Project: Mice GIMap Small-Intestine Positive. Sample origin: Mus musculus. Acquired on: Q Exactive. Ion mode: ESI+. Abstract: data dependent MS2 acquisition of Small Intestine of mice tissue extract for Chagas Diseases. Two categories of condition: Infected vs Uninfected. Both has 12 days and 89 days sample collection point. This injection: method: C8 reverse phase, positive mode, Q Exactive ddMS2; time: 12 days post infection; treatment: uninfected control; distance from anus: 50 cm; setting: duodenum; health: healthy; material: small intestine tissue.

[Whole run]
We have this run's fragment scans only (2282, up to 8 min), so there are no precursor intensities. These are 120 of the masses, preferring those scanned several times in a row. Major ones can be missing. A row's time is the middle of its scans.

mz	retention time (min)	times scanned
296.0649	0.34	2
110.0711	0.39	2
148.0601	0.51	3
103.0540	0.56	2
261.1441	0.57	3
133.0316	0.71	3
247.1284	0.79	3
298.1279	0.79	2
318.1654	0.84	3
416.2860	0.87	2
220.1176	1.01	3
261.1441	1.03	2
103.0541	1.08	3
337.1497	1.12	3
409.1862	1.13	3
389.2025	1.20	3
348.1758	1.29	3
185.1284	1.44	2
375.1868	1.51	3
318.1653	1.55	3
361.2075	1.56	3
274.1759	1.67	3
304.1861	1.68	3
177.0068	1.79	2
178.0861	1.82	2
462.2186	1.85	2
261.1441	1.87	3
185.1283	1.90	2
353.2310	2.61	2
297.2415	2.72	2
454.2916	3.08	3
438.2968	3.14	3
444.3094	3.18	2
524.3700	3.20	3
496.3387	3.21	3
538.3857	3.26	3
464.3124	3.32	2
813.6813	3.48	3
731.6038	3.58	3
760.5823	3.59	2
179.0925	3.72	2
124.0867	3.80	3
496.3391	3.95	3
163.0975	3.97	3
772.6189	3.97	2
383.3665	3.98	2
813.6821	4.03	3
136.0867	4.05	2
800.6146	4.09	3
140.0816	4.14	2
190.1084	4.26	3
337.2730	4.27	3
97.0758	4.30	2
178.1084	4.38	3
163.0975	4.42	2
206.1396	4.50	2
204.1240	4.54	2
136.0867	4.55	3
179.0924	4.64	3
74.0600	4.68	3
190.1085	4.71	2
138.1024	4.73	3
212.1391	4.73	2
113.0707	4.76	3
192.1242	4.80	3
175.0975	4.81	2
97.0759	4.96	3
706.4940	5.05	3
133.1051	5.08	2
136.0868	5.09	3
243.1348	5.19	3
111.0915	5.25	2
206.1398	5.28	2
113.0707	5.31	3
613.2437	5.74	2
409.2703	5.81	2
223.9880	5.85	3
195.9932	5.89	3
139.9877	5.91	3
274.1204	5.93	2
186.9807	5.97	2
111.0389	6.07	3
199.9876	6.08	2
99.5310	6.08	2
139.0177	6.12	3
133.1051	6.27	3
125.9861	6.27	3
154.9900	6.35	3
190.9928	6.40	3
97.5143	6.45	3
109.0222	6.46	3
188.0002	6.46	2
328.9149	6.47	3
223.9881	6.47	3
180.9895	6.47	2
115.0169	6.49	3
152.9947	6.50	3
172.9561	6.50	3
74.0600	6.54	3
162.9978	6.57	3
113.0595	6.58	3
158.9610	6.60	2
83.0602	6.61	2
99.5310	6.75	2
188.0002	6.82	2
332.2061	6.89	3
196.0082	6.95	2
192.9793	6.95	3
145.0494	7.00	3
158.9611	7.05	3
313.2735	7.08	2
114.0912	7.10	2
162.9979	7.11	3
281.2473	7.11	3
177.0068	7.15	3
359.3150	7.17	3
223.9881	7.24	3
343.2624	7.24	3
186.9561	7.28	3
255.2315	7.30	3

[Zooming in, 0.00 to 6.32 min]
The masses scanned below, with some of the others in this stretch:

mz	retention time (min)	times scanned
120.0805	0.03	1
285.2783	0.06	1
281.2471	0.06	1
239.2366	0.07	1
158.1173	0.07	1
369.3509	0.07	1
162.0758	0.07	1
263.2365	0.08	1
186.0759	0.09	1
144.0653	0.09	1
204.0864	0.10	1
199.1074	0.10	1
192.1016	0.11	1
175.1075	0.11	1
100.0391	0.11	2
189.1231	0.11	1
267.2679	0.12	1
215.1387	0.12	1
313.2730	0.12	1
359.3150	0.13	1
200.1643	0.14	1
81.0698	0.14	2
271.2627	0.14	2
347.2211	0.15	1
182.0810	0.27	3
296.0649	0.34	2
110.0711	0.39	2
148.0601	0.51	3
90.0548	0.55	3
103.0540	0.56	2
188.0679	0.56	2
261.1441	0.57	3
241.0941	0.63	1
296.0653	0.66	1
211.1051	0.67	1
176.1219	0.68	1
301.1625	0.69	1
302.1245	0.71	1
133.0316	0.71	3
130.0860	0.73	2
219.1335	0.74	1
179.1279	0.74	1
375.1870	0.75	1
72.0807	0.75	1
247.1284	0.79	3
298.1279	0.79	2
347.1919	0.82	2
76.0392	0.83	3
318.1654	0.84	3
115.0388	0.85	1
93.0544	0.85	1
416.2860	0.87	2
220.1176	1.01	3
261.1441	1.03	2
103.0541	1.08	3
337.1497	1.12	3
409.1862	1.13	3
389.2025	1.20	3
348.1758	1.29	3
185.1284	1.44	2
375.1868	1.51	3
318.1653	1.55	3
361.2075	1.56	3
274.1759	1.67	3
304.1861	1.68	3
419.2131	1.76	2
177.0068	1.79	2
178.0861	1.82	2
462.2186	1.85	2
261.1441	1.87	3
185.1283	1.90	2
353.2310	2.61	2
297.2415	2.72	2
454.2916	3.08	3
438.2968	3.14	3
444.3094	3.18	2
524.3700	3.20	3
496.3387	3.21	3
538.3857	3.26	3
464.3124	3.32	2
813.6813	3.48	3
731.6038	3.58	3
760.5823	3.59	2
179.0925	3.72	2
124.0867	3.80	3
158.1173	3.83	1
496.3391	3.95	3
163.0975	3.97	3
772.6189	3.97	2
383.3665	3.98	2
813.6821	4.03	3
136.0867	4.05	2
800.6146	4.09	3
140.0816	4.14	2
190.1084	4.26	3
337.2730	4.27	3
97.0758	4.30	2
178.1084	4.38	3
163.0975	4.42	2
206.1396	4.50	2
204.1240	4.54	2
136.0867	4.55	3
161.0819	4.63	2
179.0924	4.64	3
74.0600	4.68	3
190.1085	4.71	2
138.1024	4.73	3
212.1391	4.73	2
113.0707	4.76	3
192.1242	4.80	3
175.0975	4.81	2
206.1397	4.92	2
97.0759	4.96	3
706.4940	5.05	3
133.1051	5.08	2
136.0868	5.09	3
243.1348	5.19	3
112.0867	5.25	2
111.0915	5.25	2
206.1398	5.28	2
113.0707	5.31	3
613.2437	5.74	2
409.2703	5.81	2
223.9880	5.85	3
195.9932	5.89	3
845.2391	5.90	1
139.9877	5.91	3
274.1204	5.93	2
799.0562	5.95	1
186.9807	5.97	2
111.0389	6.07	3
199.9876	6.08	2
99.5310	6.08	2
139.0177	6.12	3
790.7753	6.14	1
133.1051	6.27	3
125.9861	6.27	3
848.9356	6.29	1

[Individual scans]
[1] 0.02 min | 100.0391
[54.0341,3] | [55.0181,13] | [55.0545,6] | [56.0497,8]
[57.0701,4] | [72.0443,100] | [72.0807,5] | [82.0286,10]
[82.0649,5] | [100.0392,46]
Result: Composition C4H6NO2+; not identified further. Confidence 1.00.
Peak assignments:
100.0392 = C4H6NO2+ precursor
82.0286 = C4H4NO+ (H2O lost)
72.0443 = C3H6NO+ (CO lost)
56.0497 = C3H6N+ (CO2 lost)
55.0181 = C3H3O+ (CH3NO lost)

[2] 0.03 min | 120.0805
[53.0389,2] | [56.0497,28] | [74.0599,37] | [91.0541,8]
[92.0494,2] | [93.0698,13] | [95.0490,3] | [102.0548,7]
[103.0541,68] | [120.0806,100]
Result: Composition C8H10N+; not identified further. Confidence 1.00.
Peak assignments:
120.0806 = C8H10N+ precursor
103.0541 = C8H7+ (NH3 lost)
93.0698 = C7H9+ (HCN lost)
91.0541 = C7H7+ (CH3N lost)
56.0497 = C3H6N+ (C5H4 lost)

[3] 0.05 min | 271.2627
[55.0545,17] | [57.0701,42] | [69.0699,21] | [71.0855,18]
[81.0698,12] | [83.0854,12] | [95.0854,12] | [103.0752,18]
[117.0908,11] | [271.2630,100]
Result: C17H35O2+; most likely C17H34O2 as [M+H]+. No structure assigned. Confidence 0.97. Class: Fatty Acyls.
Structure candidates for C17H34O2 [M+H]+, most likely first:
Methyl hexadecanoate, CCCCCCCCCCCCCCCC(=O)OC: 19%
not listed: 81%
Peak assignments:
271.2630 = C17H35O2+ precursor
117.0908 = C6H13O2+
103.0752 = C5H11O2+
95.0854 = C7H11+
83.0854 = C6H11+
81.0698 = C6H9+
71.0855 = C5H11+
69.0699 = C5H9+
57.0701 = C4H9+
55.0545 = C4H7+

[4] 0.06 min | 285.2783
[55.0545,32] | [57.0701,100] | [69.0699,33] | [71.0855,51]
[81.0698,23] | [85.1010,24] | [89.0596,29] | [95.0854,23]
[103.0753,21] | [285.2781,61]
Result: Tentatively stearic acid, CCCCCCCCCCCCCCCCCC(=O)O or a related isomer (C18H36O2, [M+H]+). Confidence 0.51.
Peak assignments:
285.2781 = C18H37O2+ precursor
103.0753 = C5H11O2+
95.0854 = C7H11+
85.1010 = C6H13+
81.0698 = C6H9+
71.0855 = C5H11+
69.0699 = C5H9+
57.0701 = C4H9+
55.0545 = C4H7+

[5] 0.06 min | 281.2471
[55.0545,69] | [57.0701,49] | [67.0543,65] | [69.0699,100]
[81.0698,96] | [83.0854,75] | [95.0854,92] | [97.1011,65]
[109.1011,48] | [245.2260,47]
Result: Composition C18H33O2+; not identified further. Confidence 1.00.
Peak assignments:
245.2260 = C18H29+ (2 H2O lost)
109.1011 = C8H13+
97.1011 = C7H13+
95.0854 = C7H11+
83.0854 = C6H11+
81.0698 = C6H9+
69.0699 = C5H9+
67.0543 = C5H7+
57.0701 = C4H9+
55.0545 = C4H7+

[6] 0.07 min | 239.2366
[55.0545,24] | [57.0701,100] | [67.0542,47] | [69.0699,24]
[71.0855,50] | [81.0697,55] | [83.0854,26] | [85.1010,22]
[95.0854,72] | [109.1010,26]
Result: Composition C16H31O+; not identified further. Confidence 1.00.
Peak assignments:
109.1010 = C8H13+
95.0854 = C7H11+
85.1010 = C6H13+
83.0854 = C6H11+
81.0697 = C6H9+
71.0855 = C5H11+
69.0699 = C5H9+
67.0542 = C5H7+
57.0701 = C4H9+
55.0545 = C4H7+

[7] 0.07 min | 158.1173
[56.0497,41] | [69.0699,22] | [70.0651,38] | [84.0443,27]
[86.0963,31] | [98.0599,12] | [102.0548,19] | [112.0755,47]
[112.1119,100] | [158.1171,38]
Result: Composition C8H16NO2+; not identified further. Confidence 1.00.
Peak assignments:
158.1171 = C8H16NO2+ precursor
112.1119 = C7H14N+ (CH2O2 lost)
112.0755 = C6H10NO+ (C2H6O lost)
102.0548 = C4H8NO2+ (C4H8 lost)
98.0599 = C5H8NO+ (C3H8O lost)
86.0963 = C5H12N+ (C3H4O2 lost)
84.0443 = C4H6NO+ (C4H10O lost)
70.0651 = C4H8N+ (C4H8O2 lost)
69.0699 = C5H9+ (C3H7NO2 lost)
56.0497 = C3H6N+

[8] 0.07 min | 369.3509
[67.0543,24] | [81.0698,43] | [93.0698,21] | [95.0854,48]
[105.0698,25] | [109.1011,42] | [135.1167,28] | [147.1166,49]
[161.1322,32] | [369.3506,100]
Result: Composition C27H45+; not identified further. Confidence 1.00.
Peak assignments:
369.3506 = C27H45+ precursor
161.1322 = C12H17+
147.1166 = C11H15+
135.1167 = C10H15+
109.1011 = C8H13+
105.0698 = C8H9+
95.0854 = C7H11+
93.0698 = C7H9+
81.0698 = C6H9+
67.0543 = C5H7+

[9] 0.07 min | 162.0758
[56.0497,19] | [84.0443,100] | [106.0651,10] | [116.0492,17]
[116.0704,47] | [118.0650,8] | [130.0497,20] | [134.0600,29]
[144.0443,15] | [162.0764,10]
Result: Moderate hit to Glutamic acid gamma methyl ester, COC(=O)CCC(N)C(=O)O; C6H11NO4 as [M+H]+. The formula is firmer than the structure.
Peak assignments:
162.0764 = C6H12NO4+ precursor
130.0497 = C5H8NO3+ (CH4O lost)
116.0704 = C5H10NO2+ (CH2O2 lost)
84.0443 = C4H6NO+ (C2H6O3 lost)
56.0497 = C3H6N+

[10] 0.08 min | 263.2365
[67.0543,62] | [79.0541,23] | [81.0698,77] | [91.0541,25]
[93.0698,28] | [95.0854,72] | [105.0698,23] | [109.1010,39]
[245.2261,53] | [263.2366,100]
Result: Composition C18H31O+; not identified further. Confidence 1.00.
Peak assignments:
263.2366 = C18H31O+ precursor
245.2261 = C18H29+ (H2O lost)
109.1010 = C8H13+
105.0698 = C8H9+
95.0854 = C7H11+
93.0698 = C7H9+
91.0541 = C7H7+
81.0698 = C6H9+
79.0541 = C6H7+
67.0543 = C5H7+

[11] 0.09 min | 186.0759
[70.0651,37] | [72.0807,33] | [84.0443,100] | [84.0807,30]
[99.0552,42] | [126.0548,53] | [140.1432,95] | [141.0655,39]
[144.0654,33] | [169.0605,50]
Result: Composition C8H12NO4+; not identified further. Confidence 1.00.
Structure candidates, most likely first:
CC(=O)NC1C2OCC(O2)C(O)C1O as [M+H-H2O]+: 8%
N-Acetyl-D-Mannosamine, CC(=O)NC(C=O)C(O)C(O)C(O)CO as [M+H-2H2O]+: 3%
not listed: 89%
Peak assignments:
144.0654 = C6H10NO3+ (C2H2O lost)
126.0548 = C6H8NO2+ (C2H4O2 lost)
84.0807 = C5H10N+
84.0443 = C4H6NO+
72.0807 = C4H10N+
70.0651 = C4H8N+

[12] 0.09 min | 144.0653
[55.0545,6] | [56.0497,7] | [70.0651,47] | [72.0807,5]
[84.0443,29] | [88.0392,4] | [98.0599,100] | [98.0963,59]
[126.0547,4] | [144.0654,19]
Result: Composition C6H10NO3+; not identified further. Confidence 0.95.
Peak assignments:
144.0654 = C6H10NO3+ precursor
98.0599 = C5H8NO+ (CH2O2 lost)
88.0392 = C3H6NO2+ (C3H4O lost)
84.0443 = C4H6NO+ (C2H4O2 lost)
72.0807 = C4H10N+ (C2O3 lost)
70.0651 = C4H8N+ (C2H2O3 lost)
56.0497 = C3H6N+ (C3H4O3 lost)
55.0545 = C4H7+ (C2H3NO3 lost)

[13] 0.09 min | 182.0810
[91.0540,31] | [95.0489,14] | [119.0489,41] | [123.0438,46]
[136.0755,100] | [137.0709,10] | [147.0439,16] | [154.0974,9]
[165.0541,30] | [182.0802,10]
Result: Composition C9H12NO3+; not identified further. Confidence 1.00.
Peak assignments:
182.0802 = C9H12NO3+ precursor
165.0541 = C9H9O3+ (NH3 lost)
147.0439 = C9H7O2+ (H2O + NH3 lost)
136.0755 = C8H10NO+ (CH2O2 lost)
123.0438 = C7H7O2+ (C2H5NO lost)
119.0489 = C8H7O+ (CH5NO2 lost)
95.0489 = C6H7O+ (C3H5NO2 lost)
91.0540 = C7H7+ (C2H5NO3 lost)

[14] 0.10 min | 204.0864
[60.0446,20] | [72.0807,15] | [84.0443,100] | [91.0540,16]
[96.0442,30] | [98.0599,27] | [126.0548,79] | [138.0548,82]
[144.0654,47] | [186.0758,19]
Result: Likely N-acetylglucosamine, CC(=O)NC1C(O)OC(CO)C(O)C1O or a close isomer (C8H15NO6, [M+H-H2O]+). Confidence 0.74.
Structure candidates for C8H15NO6 [M+H-H2O]+, most likely first:
N-acetylglucosamine, CC(=O)NC1C(O)OC(CO)C(O)C1O: 25%
N-Acetyl-D-Mannosamine, CC(=O)NC(C=O)C(O)C(O)C(O)CO: 5%
not listed: 70%
Peak assignments:
186.0758 = C8H12NO4+ (H2O lost)
144.0654 = C6H10NO3+ (C2H4O2 lost)
138.0548 = C7H8NO2+
126.0548 = C6H8NO2+ (C2H6O3 lost)
98.0599 = C5H8NO+
96.0442 = C5H6NO+
91.0540 = C7H7+
84.0443 = C4H6NO+
72.0807 = C4H10N+
60.0446 = C2H6NO+

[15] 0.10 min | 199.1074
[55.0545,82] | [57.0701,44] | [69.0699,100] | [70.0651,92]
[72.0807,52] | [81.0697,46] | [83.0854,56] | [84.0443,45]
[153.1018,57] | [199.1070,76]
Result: Composition C9H15N2O3+; not identified further. Confidence 0.99.
Peak assignments:
199.1070 = C9H15N2O3+ precursor
153.1018 = C8H13N2O+ (CH2O2 lost)
84.0443 = C4H6NO+
83.0854 = C6H11+
81.0697 = C6H9+
72.0807 = C4H10N+
70.0651 = C4H8N+
69.0699 = C5H9+
57.0701 = C4H9+
55.0545 = C4H7+

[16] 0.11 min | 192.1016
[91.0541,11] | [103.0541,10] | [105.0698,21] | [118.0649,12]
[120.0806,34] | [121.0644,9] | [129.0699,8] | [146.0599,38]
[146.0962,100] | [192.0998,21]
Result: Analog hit: 2-Hydroxy-N-phenylpropanamide | CC(O)C(=O)Nc1ccccc1 | [M+H]+ | delta +26.0157 | +C2H2. Ion C11H14NO2+, neutral C11H13NO2. Treat the relationship as a lead only.
Peak assignments:
192.0998 = C11H14NO2+ precursor
146.0962 = C10H12N+ (CH2O2 lost)
146.0599 = C9H8NO+ (C2H6O lost)
129.0699 = C10H9+ (CH5NO2 lost)
120.0806 = C8H10N+ (C3H4O2 lost)
118.0649 = C8H8N+ (C3H6O2 lost)
105.0698 = C8H9+ (C3H5NO2 lost)
103.0541 = C8H7+ (C3H7NO2 lost)
91.0541 = C7H7+

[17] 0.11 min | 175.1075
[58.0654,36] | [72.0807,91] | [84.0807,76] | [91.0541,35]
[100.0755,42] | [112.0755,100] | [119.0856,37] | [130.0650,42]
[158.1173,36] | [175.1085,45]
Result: C7H15N2O3+; most likely C7H14N2O3 as [M+H]+. No structure assigned. Confidence 0.71.
Structure candidates for C7H14N2O3 [M+H]+, most likely first:
Theanine, CCNC(=O)CCC(N)C(=O)O: 8%
N-Alpha-Acetyl-Ornithine, CC(=O)NC(CCCN)C(=O)O: 6%
not listed: 86%
Peak assignments:
175.1085 = C7H15N2O3+ precursor
112.0755 = C6H10NO+ (CH5NO2 lost)
100.0755 = C5H10NO+ (C2H5NO2 lost)
84.0807 = C5H10N+ (C2H5NO3 lost)
72.0807 = C4H10N+
58.0654 = C3H8N+

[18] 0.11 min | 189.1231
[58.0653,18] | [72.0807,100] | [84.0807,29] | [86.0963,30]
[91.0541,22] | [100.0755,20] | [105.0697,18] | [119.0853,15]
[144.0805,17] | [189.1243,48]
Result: C8H17N2O3+; most likely C8H16N2O3 as [M+H]+. No structure assigned. Confidence 0.92.
Peak assignments:
189.1243 = C8H17N2O3+ precursor
100.0755 = C5H10NO+ (C3H7NO2 lost)
91.0541 = C7H7+
86.0963 = C5H12N+
84.0807 = C5H10N+
72.0807 = C4H10N+
58.0653 = C3H8N+

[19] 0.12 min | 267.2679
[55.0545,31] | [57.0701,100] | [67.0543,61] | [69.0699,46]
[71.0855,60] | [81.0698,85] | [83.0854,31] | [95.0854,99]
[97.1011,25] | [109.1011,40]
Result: Appears at about the same time as scan 4, and together they fit one molecule, C18H36O2, as [M+H]+ there and [M+H-H2O]+ here. The ion is then C18H35O+.
Peak assignments:
109.1011 = C8H13+
97.1011 = C7H13+
95.0854 = C7H11+
83.0854 = C6H11+
81.0698 = C6H9+
71.0855 = C5H11+
69.0699 = C5H9+
67.0543 = C5H7+
57.0701 = C4H9+
55.0545 = C4H7+

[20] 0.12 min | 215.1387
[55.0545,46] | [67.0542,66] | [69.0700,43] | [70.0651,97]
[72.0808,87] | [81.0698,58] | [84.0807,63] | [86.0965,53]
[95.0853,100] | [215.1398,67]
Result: C10H19N2O3+; most likely C10H18N2O3 as [M+H]+. No structure assigned. Confidence 0.81.
Peak assignments:
215.1398 = C10H19N2O3+ precursor
95.0853 = C7H11+
86.0965 = C5H12N+
84.0807 = C5H10N+
81.0698 = C6H9+
72.0808 = C4H10N+
70.0651 = C4H8N+
69.0700 = C5H9+
67.0542 = C5H7+
55.0545 = C4H7+

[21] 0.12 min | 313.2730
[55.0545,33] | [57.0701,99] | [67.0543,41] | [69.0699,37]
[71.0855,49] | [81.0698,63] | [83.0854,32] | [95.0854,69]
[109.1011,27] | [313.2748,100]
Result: The ion is best explained as C19H37O3+.
Peak assignments:
313.2748 = C19H37O3+ precursor
109.1011 = C8H13+
95.0854 = C7H11+
83.0854 = C6H11+
81.0698 = C6H9+
71.0855 = C5H11+
69.0699 = C5H9+
67.0543 = C5H7+
57.0701 = C4H9+
55.0545 = C4H7+

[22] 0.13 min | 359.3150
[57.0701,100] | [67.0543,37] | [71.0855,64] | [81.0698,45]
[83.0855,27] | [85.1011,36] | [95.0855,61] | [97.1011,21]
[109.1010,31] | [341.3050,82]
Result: C21H43O4+; most likely C21H42O4 as [M+H]+. No structure assigned. Confidence 0.98. Class: Glycerolipids.
Peak assignments:
341.3050 = C21H41O3+ (H2O lost)
109.1010 = C8H13+
97.1011 = C7H13+
95.0855 = C7H11+
85.1011 = C6H13+
83.0855 = C6H11+
81.0698 = C6H9+
71.0855 = C5H11+
67.0543 = C5H7+
57.0701 = C4H9+

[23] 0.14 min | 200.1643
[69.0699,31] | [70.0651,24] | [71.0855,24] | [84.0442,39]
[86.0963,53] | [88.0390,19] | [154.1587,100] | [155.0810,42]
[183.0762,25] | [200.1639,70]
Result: Composition C11H22NO2+; not identified further. Confidence 0.99.
Peak assignments:
200.1639 = C11H22NO2+ precursor
154.1587 = C10H20N+ (CH2O2 lost)
88.0390 = C3H6NO2+
86.0963 = C5H12N+
84.0442 = C4H6NO+
71.0855 = C5H11+
70.0651 = C4H8N+
69.0699 = C5H9+

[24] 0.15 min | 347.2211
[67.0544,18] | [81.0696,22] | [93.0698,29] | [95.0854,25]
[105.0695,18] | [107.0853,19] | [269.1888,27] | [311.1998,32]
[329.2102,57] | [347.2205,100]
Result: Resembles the [M+H]+ spectrum of Alfaxalone (CC(=O)C1CCC2C3CCC4CC(O)CCC4(C)C3C(=O)CC12C, m/z 333.2424); the precursor differs by +O -H2. That gives C21H30O4 ([M+H]+). The scaffold is a hypothesis.
Peak assignments:
347.2205 = C21H31O4+ precursor
329.2102 = C21H29O3+ (H2O lost)
311.1998 = C21H27O2+ (2 H2O lost)
269.1888 = C19H25O+ (C2H6O3 lost)
107.0853 = C8H11+
105.0695 = C8H9+
95.0854 = C7H11+
93.0698 = C7H9+
81.0696 = C6H9+
67.0544 = C5H7+

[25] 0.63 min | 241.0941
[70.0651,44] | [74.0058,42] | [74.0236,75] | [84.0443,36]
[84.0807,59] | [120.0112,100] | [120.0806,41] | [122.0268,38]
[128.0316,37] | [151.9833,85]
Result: Ion formula probably C9H18KN2O3+. This ion alone may not settle the call.

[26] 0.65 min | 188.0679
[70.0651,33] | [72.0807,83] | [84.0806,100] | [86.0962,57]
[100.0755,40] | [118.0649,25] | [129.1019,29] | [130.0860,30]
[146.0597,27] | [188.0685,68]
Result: Ion formula probably C9H11NNaO2+. This ion alone may not settle the call. Confidence 0.89.
Peak assignments:
188.0685 = C9H11NNaO2+ precursor
146.0597 = C9H8NO+
118.0649 = C8H8N+ (CH3NaO2 lost)
100.0755 = C5H10NO+ (C4HNaO lost)
84.0806 = C5H10N+
70.0651 = C4H8N+

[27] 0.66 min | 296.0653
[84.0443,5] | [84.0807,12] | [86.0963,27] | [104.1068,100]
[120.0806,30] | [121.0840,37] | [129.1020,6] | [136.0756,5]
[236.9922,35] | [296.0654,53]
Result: [M+K]+ of C8H20NO6P, probably Glycero-3-phosphocholine, C[N+](C)(C)CCOP(=O)([O-])OCC(O)CO. Confidence 0.87.
Structure candidates for C8H20NO6P [M+K]+, most likely first:
Glycero-3-phosphocholine, C[N+](C)(C)CCOP(=O)([O-])OCC(O)CO: 87%
not listed: 13%
Peak assignments:
296.0654 = C8H20KNO6P+ precursor
236.9922 = C5H11KO6P+ (C3H9N lost)
136.0756 = C8H10NO+
120.0806 = C8H10N+
104.1068 = C5H14NO+ choline
86.0963 = C5H12N+
84.0807 = C5H10N+
84.0443 = C4H6NO+

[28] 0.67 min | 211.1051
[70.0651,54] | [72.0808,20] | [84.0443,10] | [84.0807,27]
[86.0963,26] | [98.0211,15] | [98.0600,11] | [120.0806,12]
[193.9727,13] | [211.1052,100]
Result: Ion formula probably C8H16N2NaO3+. Confidence 0.69.
Peak assignments:
211.1052 = C8H16N2NaO3+ precursor
120.0806 = C8H10N+
98.0600 = C5H8NO+
98.0211 = C2H5NNaO2+
86.0963 = C5H12N+
84.0807 = C5H10N+
84.0443 = C4H6NO+
72.0808 = C4H10N+
70.0651 = C4H8N+

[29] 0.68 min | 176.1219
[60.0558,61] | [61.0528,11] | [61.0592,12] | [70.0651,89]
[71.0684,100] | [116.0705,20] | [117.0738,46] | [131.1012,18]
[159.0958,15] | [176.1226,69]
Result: Composition C6H15N4O2+; not identified further. What was isolated is the M+1 isotope of that ion.

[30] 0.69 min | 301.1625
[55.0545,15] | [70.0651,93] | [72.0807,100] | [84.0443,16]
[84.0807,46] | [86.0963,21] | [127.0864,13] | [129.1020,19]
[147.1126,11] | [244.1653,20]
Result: Low-mass fragments fit 147.1126 C6H15N2O2+, 129.1020 C6H13N2O+, 127.0864 C6H11N2O+, 86.0963 C5H12N+, 84.0807 C5H10N+, 84.0443 C4H6NO+, 72.0807 C4H10N+, 70.0651 C4H8N+, 55.0545 C4H7+. Often a marker: 86.0963 (leucine or isoleucine immonium), 84.0807 (lysine or pipecolate immonium), 84.0443 (glutamate or glutamine fragment); isomers are possible. No formula scored well. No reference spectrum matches.

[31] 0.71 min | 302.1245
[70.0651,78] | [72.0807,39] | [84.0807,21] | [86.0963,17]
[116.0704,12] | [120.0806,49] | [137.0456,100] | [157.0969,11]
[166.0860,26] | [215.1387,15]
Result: Ion formula probably C14H16N5O3+. May be an in-source fragment. Confidence 0.69.
Peak assignments:
166.0860 = C9H12NO2+
137.0456 = C5H5N4O+
120.0806 = C8H10N+
116.0704 = C5H10NO2+
84.0807 = C5H10N+
72.0807 = C4H10N+
70.0651 = C4H8N+

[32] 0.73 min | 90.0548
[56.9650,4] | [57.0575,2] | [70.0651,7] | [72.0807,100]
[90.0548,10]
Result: Ion formula probably C3H8NO2+. Much of the strong signal is not assigned to this ion.

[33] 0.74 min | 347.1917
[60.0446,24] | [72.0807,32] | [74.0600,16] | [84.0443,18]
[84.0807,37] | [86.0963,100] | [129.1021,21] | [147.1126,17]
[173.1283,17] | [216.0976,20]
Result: Tentatively Ser-Gln-Ile, CCC(C)C(NC(=O)C(CCC(N)=O)NC(=O)C(N)CO)C(=O)O or a related isomer (C14H26N4O6, [M+H]+). Confidence 0.52. Class: Carboxylic acids and derivatives.
Structure candidates for C14H26N4O6 [M+H]+, most likely first:
Ser-Gln-Ile, CCC(C)C(NC(=O)C(CCC(N)=O)NC(=O)C(N)CO)C(=O)O: 13%
Ser-Gln-Leu, CC(C)CC(NC(=O)C(CCC(N)=O)NC(=O)C(N)CO)C(=O)O: 10%
not listed: 77%
Peak assignments:
216.0976 = C8H14N3O4+
173.1283 = C8H17N2O2+
147.1126 = C6H15N2O2+
129.1021 = C6H13N2O+
86.0963 = C5H12N+
84.0807 = C5H10N+
84.0443 = C4H6NO+
74.0600 = C3H8NO+
72.0807 = C4H10N+
60.0446 = C2H6NO+

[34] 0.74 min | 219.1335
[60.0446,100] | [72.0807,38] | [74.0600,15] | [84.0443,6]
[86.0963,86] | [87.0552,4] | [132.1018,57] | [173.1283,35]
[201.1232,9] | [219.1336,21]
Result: C9H19N2O4+; most likely C9H18N2O4 as [M+H]+. No structure assigned. Confidence 1.00. Class: Carboxylic acids and derivatives.
Peak assignments:
219.1336 = C9H19N2O4+ precursor
201.1232 = C9H17N2O3+ (H2O lost)
173.1283 = C8H17N2O2+ (CH2O2 lost)
132.1018 = C6H14NO2+ (C3H5NO2 lost)
87.0552 = C3H7N2O+
86.0963 = C5H12N+
84.0443 = C4H6NO+
74.0600 = C3H8NO+
72.0807 = C4H10N+
60.0446 = C2H6NO+

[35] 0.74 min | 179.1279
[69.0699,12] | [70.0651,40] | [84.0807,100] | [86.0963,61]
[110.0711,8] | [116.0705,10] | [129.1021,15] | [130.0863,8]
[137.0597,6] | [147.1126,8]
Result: Low-mass fragments fit 147.1126 C6H15N2O2+, 110.0711 C5H8N3+, 86.0963 C5H12N+, 84.0807 C5H10N+, 70.0651 C4H8N+. Often a marker: 86.0963 (leucine or isoleucine immonium), 84.0807 (lysine or pipecolate immonium), 70.0651 (proline immonium); isomers are possible. No formula scored well. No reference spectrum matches.

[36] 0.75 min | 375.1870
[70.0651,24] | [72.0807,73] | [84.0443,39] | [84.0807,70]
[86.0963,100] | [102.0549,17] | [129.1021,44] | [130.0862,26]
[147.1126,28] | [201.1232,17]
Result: Tentatively Asn-Glu-Ile, CCC(C)C(NC(=O)C(CCC(=O)O)NC(=O)C(N)CC(N)=O)C(=O)O or a related isomer (C15H26N4O7, [M+H]+). Confidence 0.51.
Peak assignments:
201.1232 = C9H17N2O3+
147.1126 = C6H15N2O2+
130.0862 = C6H12NO2+
129.1021 = C6H13N2O+
102.0549 = C4H8NO2+
86.0963 = C5H12N+
84.0807 = C5H10N+
84.0443 = C4H6NO+
72.0807 = C4H10N+
70.0651 = C4H8N+

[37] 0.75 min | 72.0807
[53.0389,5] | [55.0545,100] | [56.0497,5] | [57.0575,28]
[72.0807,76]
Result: Composition C4H10N+; not identified further. May be an in-source fragment. Confidence 1.00.
Peak assignments:
72.0807 = C4H10N+ precursor
56.0497 = C3H6N+ (CH4 lost)
55.0545 = C4H7+ (NH3 lost)

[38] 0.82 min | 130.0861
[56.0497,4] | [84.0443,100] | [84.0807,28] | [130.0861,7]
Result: [M+H]+ of C6H11NO2; best candidate, uncertain: Pipecolic acid, O=C(O)C1CCCCN1. Confidence 0.69.
Structure candidates for C6H11NO2 [M+H]+, most likely first:
Pipecolic acid, O=C(O)C1CCCCN1: 69%
not listed: 31%
Peak assignments:
130.0861 = C6H12NO2+ precursor
84.0807 = C5H10N+ (CH2O2 lost)
84.0443 = C4H6NO+ (C2H6O lost)

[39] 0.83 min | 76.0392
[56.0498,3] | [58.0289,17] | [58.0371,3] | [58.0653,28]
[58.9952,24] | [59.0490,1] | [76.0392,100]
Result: Composition C2H6NO2+; not identified further. May be an in-source fragment.

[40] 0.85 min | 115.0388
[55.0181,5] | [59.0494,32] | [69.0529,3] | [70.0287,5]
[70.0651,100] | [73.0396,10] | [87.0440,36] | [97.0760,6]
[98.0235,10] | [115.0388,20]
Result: Neutral losses: CO to 87.0440. Low-mass fragments fit 87.0440 C4H7O2+, 73.0396 C2H5N2O+, 70.0287 C3H4NO+, 59.0494 C3H7O+. No formula scored well. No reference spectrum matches.

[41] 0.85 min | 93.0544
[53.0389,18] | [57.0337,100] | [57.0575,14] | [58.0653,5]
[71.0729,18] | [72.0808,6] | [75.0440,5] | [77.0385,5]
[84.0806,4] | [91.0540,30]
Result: [M+H]+ of C3H8O3, probably Glycerol, OCC(O)CO. Confidence 0.80.
Structure candidates for C3H8O3 [M+H]+, most likely first:
Glycerol, OCC(O)CO: 80%
not listed: 20%
Peak assignments:
75.0440 = C3H7O2+ (H2O lost)
57.0337 = C3H5O+ (2 H2O lost)

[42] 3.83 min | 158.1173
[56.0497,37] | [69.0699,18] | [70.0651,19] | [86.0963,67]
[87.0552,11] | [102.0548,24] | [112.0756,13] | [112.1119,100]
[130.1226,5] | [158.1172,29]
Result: C8H16NO2+; most likely C8H15NO2 as [M+H]+. No structure assigned. Confidence 0.88.
Structure candidates for C8H15NO2 [M+H]+, most likely first:
2-(ethenylamino)-4-methylpentanoic acid, C=CNC(CC(C)C)C(=O)O: 13%
2-methyl-4-(2-methylpropyl)-1,3-oxazolidin-5-one, CC(C)CC1NC(C)OC1=O: 4%
not listed: 83%
Peak assignments:
158.1172 = C8H16NO2+ precursor
130.1226 = C7H16NO+ (CO lost)
112.1119 = C7H14N+ (CH2O2 lost)
112.0756 = C6H10NO+ (C2H6O lost)
102.0548 = C4H8NO2+ (C4H8 lost)
86.0963 = C5H12N+ (C3H4O2 lost)
70.0651 = C4H8N+ (C4H8O2 lost)
69.0699 = C5H9+ (C3H7NO2 lost)
56.0497 = C3H6N+

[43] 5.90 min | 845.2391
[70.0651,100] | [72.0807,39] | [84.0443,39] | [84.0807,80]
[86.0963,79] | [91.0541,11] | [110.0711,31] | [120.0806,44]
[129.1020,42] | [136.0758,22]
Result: Low-mass fragments fit 136.0758 C8H10NO+, 129.1020 C6H13N2O+, 120.0806 C8H10N+, 110.0711 C5H8N3+, 91.0541 C7H7+, 86.0963 C5H12N+, 84.0807 C5H10N+, 84.0443 C4H6NO+, 72.0807 C4H10N+, 70.0651 C4H8N+. Often a marker: 136.0758 (tyrosine immonium), 120.0806 (phenylalanine immonium), 110.0711 (histidine immonium); isomers are possible. No formula scored well. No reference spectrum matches.

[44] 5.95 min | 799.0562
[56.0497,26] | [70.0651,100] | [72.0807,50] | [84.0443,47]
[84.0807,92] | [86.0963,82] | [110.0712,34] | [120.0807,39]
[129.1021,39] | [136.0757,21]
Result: Low-mass fragments fit 136.0757 C8H10NO+, 129.1021 C6H13N2O+, 120.0807 C8H10N+, 110.0712 C5H8N3+, 86.0963 C5H12N+, 84.0807 C5H10N+, 84.0443 C4H6NO+, 72.0807 C4H10N+, 70.0651 C4H8N+, 56.0497 C3H6N+. Often a marker: 136.0757 (tyrosine immonium), 120.0807 (phenylalanine immonium), 110.0712 (histidine immonium); isomers are possible. No formula scored well. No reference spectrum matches.

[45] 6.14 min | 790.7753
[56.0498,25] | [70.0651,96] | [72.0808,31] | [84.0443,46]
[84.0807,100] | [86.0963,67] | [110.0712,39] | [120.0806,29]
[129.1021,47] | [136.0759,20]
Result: Low-mass fragments fit 136.0759 C8H10NO+, 129.1021 C6H13N2O+, 120.0806 C8H10N+, 110.0712 C5H8N3+, 86.0963 C5H12N+, 84.0807 C5H10N+, 84.0443 C4H6NO+, 72.0808 C4H10N+, 70.0651 C4H8N+, 56.0498 C3H6N+. Often a marker: 136.0759 (tyrosine immonium), 120.0806 (phenylalanine immonium), 110.0712 (histidine immonium); isomers are possible. No formula scored well. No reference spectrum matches.

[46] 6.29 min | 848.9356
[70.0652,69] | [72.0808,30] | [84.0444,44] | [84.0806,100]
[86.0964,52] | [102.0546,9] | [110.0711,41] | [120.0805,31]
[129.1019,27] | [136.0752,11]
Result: Low-mass fragments fit 136.0752 C8H10NO+, 129.1019 C6H13N2O+, 120.0805 C8H10N+, 110.0711 C5H8N3+, 102.0546 C4H8NO2+, 86.0964 C5H12N+, 84.0806 C5H10N+, 84.0444 C4H6NO+, 72.0808 C4H10N+, 70.0652 C4H8N+. Often a marker: 120.0805 (phenylalanine immonium), 110.0711 (histidine immonium), 86.0964 (leucine or isoleucine immonium); isomers are possible. No formula scored well. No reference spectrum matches.

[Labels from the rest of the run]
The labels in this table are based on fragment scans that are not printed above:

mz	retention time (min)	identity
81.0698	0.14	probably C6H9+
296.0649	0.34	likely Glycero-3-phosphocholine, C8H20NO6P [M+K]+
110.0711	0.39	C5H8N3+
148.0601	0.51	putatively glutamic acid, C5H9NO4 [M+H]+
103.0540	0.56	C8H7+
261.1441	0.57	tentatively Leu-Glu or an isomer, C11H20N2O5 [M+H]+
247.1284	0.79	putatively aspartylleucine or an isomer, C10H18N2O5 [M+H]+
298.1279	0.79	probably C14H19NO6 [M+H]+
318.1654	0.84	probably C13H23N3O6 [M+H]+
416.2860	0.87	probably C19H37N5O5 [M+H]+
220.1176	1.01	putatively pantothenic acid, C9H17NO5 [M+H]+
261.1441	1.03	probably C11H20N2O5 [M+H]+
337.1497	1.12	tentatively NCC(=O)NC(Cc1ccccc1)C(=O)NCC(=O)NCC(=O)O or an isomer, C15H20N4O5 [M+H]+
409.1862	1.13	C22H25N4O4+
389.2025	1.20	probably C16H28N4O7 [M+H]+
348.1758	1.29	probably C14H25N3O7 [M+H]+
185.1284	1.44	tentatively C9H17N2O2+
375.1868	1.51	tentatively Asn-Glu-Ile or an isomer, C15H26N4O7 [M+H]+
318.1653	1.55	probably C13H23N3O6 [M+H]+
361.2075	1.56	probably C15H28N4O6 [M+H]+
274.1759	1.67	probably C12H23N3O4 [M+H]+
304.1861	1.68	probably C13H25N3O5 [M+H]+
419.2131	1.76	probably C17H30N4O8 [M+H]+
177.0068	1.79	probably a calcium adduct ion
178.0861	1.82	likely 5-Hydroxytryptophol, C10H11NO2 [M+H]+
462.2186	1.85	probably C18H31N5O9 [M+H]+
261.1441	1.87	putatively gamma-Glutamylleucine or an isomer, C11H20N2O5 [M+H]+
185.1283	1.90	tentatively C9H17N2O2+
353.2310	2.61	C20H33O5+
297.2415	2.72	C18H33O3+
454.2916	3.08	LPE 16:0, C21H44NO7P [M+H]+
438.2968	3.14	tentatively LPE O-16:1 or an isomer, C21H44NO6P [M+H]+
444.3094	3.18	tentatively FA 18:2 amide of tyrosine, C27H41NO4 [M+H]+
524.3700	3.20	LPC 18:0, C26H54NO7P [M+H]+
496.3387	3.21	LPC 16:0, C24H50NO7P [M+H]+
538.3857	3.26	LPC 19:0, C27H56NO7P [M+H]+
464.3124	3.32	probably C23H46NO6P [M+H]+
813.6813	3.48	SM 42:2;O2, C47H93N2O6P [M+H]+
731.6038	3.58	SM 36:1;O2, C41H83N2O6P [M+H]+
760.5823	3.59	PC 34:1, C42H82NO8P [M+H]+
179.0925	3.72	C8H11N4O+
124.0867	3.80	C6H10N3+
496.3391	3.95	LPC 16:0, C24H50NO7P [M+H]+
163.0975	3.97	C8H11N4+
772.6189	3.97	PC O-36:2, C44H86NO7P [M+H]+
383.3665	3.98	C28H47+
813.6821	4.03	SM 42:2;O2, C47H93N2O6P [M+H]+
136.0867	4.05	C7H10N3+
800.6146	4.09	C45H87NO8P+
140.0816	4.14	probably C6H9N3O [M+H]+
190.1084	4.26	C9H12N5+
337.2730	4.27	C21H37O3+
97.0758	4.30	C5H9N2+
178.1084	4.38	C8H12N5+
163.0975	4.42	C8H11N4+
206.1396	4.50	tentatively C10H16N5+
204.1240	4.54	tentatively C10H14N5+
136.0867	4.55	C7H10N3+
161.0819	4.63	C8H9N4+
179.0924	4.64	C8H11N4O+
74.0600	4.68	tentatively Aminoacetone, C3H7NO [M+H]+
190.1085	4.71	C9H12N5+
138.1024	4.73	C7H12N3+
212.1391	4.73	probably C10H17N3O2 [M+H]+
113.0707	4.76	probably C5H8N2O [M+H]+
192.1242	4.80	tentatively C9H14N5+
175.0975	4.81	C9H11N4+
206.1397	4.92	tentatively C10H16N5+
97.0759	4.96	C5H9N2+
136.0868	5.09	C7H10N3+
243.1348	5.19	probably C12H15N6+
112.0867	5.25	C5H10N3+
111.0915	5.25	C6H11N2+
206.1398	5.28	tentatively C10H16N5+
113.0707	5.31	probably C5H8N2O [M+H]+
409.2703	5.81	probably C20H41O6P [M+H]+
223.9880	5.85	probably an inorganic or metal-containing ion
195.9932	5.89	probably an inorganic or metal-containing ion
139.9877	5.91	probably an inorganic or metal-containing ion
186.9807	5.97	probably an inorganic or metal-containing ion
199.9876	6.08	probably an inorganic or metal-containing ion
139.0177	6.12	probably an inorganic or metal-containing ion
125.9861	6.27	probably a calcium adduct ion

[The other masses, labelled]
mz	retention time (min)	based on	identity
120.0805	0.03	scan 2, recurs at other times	C8H10N+ (perhaps background, or a peak's tail)
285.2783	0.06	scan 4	tentatively stearic acid or an isomer, C18H36O2 [M+H]+
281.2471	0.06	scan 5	C18H33O2+
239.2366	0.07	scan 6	C16H31O+
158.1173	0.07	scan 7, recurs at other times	C8H16NO2+ (perhaps background, or a peak's tail)
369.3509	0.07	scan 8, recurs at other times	C27H45+ (perhaps background, or a peak's tail)
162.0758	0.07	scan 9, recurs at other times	tentatively Glutamic acid gamma methyl ester or an isomer, C6H11NO4 [M+H]+ (perhaps background, or a peak's tail)
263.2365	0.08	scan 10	C18H31O+
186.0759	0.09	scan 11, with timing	probably [M+H-2H2O]+ of the molecule that gives 204.0864 (likely N-acetylglucosamine or an isomer)
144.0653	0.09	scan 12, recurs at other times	C6H10NO3+ (perhaps background, or a peak's tail)
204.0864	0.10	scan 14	likely N-acetylglucosamine or an isomer, C8H15NO6 [M+H-H2O]+
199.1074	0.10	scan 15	C9H15N2O3+
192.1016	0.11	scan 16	probably C11H13NO2 [M+H]+
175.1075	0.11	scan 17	probably C7H14N2O3 [M+H]+
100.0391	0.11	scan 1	C4H6NO2+
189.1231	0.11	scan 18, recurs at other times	probably C8H16N2O3 [M+H]+ (perhaps background, or a peak's tail)
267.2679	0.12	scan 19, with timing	probably [M+H-H2O]+ of the molecule that gives 285.2783 (tentatively stearic acid or an isomer)
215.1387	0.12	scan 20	probably C10H18N2O3 [M+H]+
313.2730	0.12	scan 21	C19H37O3+
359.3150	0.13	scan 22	probably C21H42O4 [M+H]+
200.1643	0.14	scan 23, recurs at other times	C11H22NO2+ (perhaps background, or a peak's tail)
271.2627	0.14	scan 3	probably C17H34O2 [M+H]+
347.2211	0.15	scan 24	probably C21H30O4 [M+H]+
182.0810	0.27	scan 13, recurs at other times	C9H12NO3+ (perhaps background, or a peak's tail)
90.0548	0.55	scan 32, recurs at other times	tentatively C3H8NO2+ (the spectrum may be mixed) (perhaps background, or a peak's tail)
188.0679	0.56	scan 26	tentatively C9H11NNaO2+
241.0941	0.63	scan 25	tentatively C9H18KN2O3+
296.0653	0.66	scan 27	likely Glycero-3-phosphocholine, C8H20NO6P [M+K]+
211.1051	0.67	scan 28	tentatively C8H16N2NaO3+
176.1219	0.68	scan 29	perhaps an isotope peak of C6H15N4O2+
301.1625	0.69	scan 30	not assigned
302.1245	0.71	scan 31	tentatively C14H16N5O3+
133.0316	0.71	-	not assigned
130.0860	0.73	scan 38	tentatively Pipecolic acid, C6H11NO2 [M+H]+
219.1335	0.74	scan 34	probably C9H18N2O4 [M+H]+
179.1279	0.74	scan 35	not assigned
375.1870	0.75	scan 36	tentatively Asn-Glu-Ile or an isomer, C15H26N4O7 [M+H]+
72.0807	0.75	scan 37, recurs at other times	C4H10N+ (perhaps background, or a peak's tail)
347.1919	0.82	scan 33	tentatively Ser-Gln-Ile or an isomer, C14H26N4O6 [M+H]+
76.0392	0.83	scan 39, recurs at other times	probably C2H6NO2+ (perhaps background, or a peak's tail)
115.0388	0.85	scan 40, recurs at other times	not assigned (perhaps background, or a peak's tail)
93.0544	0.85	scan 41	likely Glycerol, C3H8O3 [M+H]+
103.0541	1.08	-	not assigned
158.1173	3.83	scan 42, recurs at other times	probably C8H15NO2 [M+H]+ (perhaps background, or a peak's tail)
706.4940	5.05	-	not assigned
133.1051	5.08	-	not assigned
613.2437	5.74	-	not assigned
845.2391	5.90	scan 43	not assigned
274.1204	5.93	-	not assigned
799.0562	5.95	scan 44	not assigned
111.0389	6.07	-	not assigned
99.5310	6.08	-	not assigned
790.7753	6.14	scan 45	not assigned
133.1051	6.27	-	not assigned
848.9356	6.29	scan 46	not assigned

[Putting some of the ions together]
- At 0.06 min, 2 masses probably come from one molecule, tentatively stearic acid or an isomer (C18H36O2): 285.2783 [M+H]+ and 267.2679 [M+H-H2O]+.
- At 0.10 min, 2 masses probably come from one molecule, likely N-acetylglucosamine or an isomer (C8H15NO6): 204.0864 [M+H-H2O]+ and 186.0759 [M+H-2H2O]+.